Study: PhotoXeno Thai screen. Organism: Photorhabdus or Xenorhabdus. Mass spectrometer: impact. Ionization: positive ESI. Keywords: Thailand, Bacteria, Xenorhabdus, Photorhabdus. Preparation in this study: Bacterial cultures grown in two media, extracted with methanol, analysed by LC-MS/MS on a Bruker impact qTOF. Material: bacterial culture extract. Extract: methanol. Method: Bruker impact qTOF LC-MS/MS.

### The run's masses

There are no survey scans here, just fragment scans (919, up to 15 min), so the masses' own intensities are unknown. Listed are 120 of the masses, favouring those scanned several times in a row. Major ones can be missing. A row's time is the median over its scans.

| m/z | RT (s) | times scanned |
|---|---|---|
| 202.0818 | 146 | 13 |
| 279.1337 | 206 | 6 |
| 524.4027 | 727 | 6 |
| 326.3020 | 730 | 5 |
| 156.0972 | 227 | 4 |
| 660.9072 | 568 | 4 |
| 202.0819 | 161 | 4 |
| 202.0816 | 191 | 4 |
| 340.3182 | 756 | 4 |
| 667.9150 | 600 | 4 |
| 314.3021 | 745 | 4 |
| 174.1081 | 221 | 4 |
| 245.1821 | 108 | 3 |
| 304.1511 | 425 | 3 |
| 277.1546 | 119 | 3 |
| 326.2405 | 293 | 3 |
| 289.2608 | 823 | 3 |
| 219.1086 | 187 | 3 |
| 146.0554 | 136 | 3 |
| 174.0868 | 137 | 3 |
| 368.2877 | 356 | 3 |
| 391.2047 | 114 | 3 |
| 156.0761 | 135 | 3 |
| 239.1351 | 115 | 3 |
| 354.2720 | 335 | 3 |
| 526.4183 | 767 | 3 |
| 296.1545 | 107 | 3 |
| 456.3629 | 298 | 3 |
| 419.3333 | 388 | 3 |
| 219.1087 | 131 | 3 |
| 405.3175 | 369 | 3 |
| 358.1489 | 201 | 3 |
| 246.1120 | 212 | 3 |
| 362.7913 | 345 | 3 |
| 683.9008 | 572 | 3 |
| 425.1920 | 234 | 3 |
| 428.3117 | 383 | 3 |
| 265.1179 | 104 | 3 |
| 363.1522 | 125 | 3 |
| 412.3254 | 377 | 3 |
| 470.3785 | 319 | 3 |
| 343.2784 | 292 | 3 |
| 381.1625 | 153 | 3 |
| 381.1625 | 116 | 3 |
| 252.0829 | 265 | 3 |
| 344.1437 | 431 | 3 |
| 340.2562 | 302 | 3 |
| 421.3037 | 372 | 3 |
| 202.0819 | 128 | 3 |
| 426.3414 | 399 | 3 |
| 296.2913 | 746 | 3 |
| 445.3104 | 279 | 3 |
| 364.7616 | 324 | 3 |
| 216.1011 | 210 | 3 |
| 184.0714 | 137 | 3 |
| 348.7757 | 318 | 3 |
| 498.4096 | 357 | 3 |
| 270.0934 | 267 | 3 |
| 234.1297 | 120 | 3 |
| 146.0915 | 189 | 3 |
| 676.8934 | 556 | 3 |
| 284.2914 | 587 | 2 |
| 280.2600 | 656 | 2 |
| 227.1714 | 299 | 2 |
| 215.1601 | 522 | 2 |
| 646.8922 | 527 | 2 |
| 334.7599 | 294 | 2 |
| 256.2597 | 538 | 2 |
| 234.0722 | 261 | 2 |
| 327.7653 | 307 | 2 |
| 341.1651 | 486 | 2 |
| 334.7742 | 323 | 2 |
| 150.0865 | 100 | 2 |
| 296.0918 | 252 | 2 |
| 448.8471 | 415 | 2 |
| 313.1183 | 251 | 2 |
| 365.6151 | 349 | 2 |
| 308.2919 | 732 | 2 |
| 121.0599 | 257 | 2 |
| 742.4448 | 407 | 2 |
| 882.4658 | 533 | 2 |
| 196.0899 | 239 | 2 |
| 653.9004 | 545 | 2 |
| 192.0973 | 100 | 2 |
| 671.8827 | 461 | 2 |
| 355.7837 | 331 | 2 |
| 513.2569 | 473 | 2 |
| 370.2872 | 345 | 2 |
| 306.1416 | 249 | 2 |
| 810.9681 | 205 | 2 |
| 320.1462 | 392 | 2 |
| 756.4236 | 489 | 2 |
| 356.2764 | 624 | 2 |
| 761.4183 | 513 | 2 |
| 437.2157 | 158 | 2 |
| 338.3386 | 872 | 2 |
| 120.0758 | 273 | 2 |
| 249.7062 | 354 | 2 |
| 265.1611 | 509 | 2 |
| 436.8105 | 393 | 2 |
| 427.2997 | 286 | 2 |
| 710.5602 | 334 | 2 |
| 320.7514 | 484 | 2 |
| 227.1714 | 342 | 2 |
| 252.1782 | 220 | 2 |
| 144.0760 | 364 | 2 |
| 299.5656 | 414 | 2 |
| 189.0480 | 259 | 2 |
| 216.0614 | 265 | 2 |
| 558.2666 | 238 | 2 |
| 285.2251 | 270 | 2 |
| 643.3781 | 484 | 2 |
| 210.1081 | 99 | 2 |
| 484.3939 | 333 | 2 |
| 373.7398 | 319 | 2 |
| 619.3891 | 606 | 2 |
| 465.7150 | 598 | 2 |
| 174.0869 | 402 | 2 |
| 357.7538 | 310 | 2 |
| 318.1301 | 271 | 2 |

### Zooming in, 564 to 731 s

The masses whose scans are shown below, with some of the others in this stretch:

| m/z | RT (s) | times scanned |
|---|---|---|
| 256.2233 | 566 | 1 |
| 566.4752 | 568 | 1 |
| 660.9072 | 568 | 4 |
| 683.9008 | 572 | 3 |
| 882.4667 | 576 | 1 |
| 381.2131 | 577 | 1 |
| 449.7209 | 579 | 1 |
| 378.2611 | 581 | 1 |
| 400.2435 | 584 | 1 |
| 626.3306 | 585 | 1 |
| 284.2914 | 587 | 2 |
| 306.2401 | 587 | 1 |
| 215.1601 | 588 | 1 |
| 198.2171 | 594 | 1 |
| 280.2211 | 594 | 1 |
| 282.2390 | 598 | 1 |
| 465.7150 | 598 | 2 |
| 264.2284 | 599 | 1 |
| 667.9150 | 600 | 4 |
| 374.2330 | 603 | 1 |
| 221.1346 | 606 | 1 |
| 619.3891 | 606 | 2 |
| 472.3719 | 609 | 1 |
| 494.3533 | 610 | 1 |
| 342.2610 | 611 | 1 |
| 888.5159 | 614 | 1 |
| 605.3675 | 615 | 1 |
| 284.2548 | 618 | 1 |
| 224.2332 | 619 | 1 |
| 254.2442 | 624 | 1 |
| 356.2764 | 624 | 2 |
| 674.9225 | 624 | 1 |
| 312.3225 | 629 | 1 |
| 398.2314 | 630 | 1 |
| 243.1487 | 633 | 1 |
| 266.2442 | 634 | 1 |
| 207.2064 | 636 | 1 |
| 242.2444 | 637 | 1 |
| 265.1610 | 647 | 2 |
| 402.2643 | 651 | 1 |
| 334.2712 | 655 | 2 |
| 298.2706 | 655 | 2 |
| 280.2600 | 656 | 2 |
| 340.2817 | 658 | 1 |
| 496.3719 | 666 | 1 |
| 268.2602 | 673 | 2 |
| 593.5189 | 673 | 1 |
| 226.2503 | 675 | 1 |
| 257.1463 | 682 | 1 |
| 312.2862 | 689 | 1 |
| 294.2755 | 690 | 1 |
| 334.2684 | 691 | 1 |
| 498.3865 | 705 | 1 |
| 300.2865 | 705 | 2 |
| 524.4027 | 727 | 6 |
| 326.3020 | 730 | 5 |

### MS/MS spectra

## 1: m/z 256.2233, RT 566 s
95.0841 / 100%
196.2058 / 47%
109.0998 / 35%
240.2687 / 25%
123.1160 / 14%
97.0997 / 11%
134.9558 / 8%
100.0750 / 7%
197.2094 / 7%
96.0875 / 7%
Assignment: Best ion formula, uncertain: C15H30NO2+.
Peak formulas, by exact mass: 196.2058 C13H26N+ (C2H4O2 lost) | 123.1160 C9H15+ | 109.0998 C8H13+ | 100.0750 C5H10NO+ | 97.0997 C7H13+ | 95.0841 C7H11+

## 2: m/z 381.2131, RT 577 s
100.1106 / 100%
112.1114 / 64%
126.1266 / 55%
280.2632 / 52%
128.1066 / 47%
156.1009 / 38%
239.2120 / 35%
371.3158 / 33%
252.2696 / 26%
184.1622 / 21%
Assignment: By mass alone: 126.1266 C8H16N+, 112.1114 C7H14N+, 100.1106 C6H14N+. No formula scored well. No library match.

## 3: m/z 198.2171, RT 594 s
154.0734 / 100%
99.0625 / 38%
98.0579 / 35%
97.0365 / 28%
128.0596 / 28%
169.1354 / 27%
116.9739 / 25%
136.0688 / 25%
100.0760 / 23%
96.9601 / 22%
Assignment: No formula scored well. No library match.

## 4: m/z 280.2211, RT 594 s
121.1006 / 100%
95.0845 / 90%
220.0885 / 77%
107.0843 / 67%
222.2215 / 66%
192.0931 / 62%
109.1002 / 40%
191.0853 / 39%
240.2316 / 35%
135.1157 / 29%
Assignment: Best ion formula, uncertain: C17H30NO2+.
Peak formulas, by exact mass: 222.2215 C15H28N+ (C2H2O2 lost) | 135.1157 C10H15+ | 121.1006 C9H13+ | 109.1002 C8H13+ | 107.0843 C8H11+ | 95.0845 C7H11+

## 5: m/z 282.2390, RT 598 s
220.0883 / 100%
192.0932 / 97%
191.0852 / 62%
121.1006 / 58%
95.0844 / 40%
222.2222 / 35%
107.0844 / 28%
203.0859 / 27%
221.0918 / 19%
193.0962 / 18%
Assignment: No formula scored well. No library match.

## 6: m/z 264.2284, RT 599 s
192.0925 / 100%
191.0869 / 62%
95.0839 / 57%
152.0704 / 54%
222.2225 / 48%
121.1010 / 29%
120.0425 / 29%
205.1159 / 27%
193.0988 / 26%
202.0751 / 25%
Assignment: No formula scored well. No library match.

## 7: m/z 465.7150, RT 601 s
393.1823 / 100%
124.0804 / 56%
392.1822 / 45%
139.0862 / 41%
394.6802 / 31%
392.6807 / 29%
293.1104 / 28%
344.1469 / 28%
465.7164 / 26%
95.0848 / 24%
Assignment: No formula scored well. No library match.

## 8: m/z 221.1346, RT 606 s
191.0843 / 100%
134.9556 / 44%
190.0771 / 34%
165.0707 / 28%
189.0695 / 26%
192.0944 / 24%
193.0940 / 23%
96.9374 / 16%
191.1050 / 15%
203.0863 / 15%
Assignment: Precursor loses C4H8 to 165.0707. No formula scored well. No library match.

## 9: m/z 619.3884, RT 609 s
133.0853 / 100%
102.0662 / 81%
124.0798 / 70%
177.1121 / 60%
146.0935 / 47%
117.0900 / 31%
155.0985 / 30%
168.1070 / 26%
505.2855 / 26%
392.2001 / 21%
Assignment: Best ion formula, uncertain: C28H59O14+.
Peak formulas, by exact mass: 505.2855 C21H45O13+ | 177.1121 C8H17O4+ | 133.0853 C6H13O3+ | 117.0900 C6H13O2+

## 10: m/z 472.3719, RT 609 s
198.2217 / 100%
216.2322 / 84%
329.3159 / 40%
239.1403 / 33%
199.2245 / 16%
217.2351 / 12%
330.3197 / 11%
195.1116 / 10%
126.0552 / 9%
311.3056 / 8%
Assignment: Candidate ion formulas, none certain: C25H50N3O5+, score 0.65. The first would be C25H49N3O5 as [M+H]+. Under C25H50N3O5+: fragment formulas: 311.3056 C19H39N2O+, 216.2322 C13H30NO+, 198.2217 C13H28N+, 195.1116 C10H15N2O2+, 126.0552 C6H8NO2+. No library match.

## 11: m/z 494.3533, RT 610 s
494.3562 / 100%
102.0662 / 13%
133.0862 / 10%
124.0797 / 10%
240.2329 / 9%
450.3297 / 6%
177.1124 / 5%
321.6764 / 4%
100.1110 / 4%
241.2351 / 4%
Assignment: By mass alone: 100.1110 C6H14N+. No formula scored well. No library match.

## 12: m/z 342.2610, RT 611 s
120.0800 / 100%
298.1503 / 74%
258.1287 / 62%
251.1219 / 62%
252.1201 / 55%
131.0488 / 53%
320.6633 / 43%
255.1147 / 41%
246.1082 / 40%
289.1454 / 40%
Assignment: Best ion formula, uncertain: C19H36NO4+. This scan alone may not settle the call. Much of the strong signal is not assigned to this ion.

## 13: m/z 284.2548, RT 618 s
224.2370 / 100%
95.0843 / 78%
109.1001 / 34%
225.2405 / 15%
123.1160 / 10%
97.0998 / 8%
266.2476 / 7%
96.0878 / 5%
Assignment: Best ion formula, uncertain: C17H34NO2+. This scan alone may not settle the call.
Peak formulas, by exact mass: 266.2476 C17H32NO+ (H2O lost) | 224.2370 C15H30N+ (C2H4O2 lost) | 123.1160 C9H15+ | 109.1001 C8H13+ | 97.0998 C7H13+ | 95.0843 C7H11+

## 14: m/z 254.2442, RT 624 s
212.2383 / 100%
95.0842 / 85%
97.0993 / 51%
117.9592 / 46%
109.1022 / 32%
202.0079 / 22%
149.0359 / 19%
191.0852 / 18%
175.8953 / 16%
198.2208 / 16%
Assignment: By mass alone: 97.0993 C7H13+. Candidate ion formulas, none certain: C16H32NO+, score 0.27. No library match.

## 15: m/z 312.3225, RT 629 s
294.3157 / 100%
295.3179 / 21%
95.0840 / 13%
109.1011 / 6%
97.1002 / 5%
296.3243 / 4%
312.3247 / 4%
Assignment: Ion C20H42NO+, likely [M+H]+ of C20H41NO; structure open.
Peak formulas, by exact mass: 312.3247 C20H42NO+ precursor | 294.3157 C20H40N+ (H2O lost) | 109.1011 C8H13+ | 97.1002 C7H13+ | 95.0840 C7H11+

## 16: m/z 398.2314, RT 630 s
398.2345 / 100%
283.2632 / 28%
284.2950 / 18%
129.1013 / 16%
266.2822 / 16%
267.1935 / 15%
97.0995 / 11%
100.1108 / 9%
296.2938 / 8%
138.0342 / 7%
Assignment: Ion C19H37NNaO4S+, likely [M+Na]+ of C19H37NO4S; structure open. This scan alone may not settle the call.
Ranked candidates for C19H37NO4S [M+Na]+: 3-hydroxytetradecanoyl methionine, CCCCCCCCCCCC(O)CC(=O)NC(CCSC)C(=O)O (in silico): 0.13 | none of these: 0.87
Peak formulas, by exact mass: 398.2345 C19H37NNaO4S+ precursor | 283.2632 C18H35O2+ | 266.2822 C18H36N+ | 100.1108 C6H14N+ | 97.0995 C7H13+

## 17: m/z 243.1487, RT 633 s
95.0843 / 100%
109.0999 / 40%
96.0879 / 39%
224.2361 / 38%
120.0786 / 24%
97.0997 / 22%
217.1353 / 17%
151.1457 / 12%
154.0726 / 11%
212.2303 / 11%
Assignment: By mass alone: 97.0997 C7H13+. No formula scored well. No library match.

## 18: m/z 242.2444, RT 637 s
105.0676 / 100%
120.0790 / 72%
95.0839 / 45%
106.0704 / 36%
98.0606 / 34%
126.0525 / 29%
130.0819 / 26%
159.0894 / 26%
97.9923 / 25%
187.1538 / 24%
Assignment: Candidate ion formulas, none certain: C15H32NO+, score 0.40. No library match.

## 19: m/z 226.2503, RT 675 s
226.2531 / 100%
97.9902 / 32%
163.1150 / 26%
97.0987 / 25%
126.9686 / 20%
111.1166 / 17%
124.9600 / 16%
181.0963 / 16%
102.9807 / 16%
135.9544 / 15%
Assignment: Best ion formula, uncertain: C15H32N+. This scan alone may not settle the call. Much of the strong signal is not assigned to this ion.

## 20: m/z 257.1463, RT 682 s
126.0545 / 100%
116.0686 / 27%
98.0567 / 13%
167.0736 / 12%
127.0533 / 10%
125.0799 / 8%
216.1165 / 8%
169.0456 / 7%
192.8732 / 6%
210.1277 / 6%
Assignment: By mass alone: 116.0686 C5H10NO2+. Candidate ion formulas, none certain: C12H21N2O4+, score 0.08. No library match.

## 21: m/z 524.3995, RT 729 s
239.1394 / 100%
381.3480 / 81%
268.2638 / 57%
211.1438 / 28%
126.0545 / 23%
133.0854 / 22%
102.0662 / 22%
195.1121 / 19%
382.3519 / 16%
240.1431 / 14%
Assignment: Candidate ion formulas, none certain: C29H54N3O5+, score 0.29. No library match.

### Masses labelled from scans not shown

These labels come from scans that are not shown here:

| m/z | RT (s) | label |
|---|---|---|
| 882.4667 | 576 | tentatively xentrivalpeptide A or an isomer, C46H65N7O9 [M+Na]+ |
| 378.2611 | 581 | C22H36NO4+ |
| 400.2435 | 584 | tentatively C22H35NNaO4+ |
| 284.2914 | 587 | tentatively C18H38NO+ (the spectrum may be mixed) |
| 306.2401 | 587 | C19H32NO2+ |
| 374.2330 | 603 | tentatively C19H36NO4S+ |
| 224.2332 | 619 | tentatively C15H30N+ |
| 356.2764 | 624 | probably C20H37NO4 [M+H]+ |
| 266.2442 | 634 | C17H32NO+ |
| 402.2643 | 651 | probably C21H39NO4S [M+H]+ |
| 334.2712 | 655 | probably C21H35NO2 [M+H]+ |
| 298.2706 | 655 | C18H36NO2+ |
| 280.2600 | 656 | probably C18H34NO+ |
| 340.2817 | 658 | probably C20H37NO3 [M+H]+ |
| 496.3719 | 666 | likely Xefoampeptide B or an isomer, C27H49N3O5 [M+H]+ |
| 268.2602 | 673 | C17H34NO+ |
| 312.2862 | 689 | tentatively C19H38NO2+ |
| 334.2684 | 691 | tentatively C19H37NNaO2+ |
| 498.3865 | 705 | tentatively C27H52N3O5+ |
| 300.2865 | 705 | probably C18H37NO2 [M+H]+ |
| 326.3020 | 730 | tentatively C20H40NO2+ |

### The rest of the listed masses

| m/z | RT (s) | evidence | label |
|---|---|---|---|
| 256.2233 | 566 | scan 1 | tentatively C15H30NO2+ |
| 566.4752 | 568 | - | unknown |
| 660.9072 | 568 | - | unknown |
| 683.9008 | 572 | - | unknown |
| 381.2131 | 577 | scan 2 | unknown |
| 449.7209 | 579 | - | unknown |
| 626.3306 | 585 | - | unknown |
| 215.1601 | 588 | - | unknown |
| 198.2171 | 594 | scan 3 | unknown |
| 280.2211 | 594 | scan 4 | tentatively C17H30NO2+ |
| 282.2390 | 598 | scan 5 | unknown |
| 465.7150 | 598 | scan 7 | unknown |
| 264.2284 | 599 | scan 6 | unknown |
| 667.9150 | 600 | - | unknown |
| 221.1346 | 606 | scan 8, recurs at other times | unknown (perhaps background, or a peak's tail) |
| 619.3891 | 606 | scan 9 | tentatively C28H59O14+ |
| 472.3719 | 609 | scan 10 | unknown |
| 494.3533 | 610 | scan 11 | unknown |
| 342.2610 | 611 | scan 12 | tentatively C19H36NO4+ (the spectrum may be mixed) |
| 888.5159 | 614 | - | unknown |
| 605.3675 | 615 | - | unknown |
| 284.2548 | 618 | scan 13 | tentatively C17H34NO2+ |
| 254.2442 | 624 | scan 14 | unknown |
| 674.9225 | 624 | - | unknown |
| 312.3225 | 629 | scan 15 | probably C20H41NO [M+H]+ |
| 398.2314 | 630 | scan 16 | probably C19H37NO4S [M+Na]+ |
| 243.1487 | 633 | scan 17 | unknown |
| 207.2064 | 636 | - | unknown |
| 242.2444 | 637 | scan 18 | unknown |
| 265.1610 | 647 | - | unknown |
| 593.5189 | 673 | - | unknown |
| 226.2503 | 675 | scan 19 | tentatively C15H32N+ (the spectrum may be mixed) |
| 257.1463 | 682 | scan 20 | unknown |
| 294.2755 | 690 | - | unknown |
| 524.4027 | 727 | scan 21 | unknown |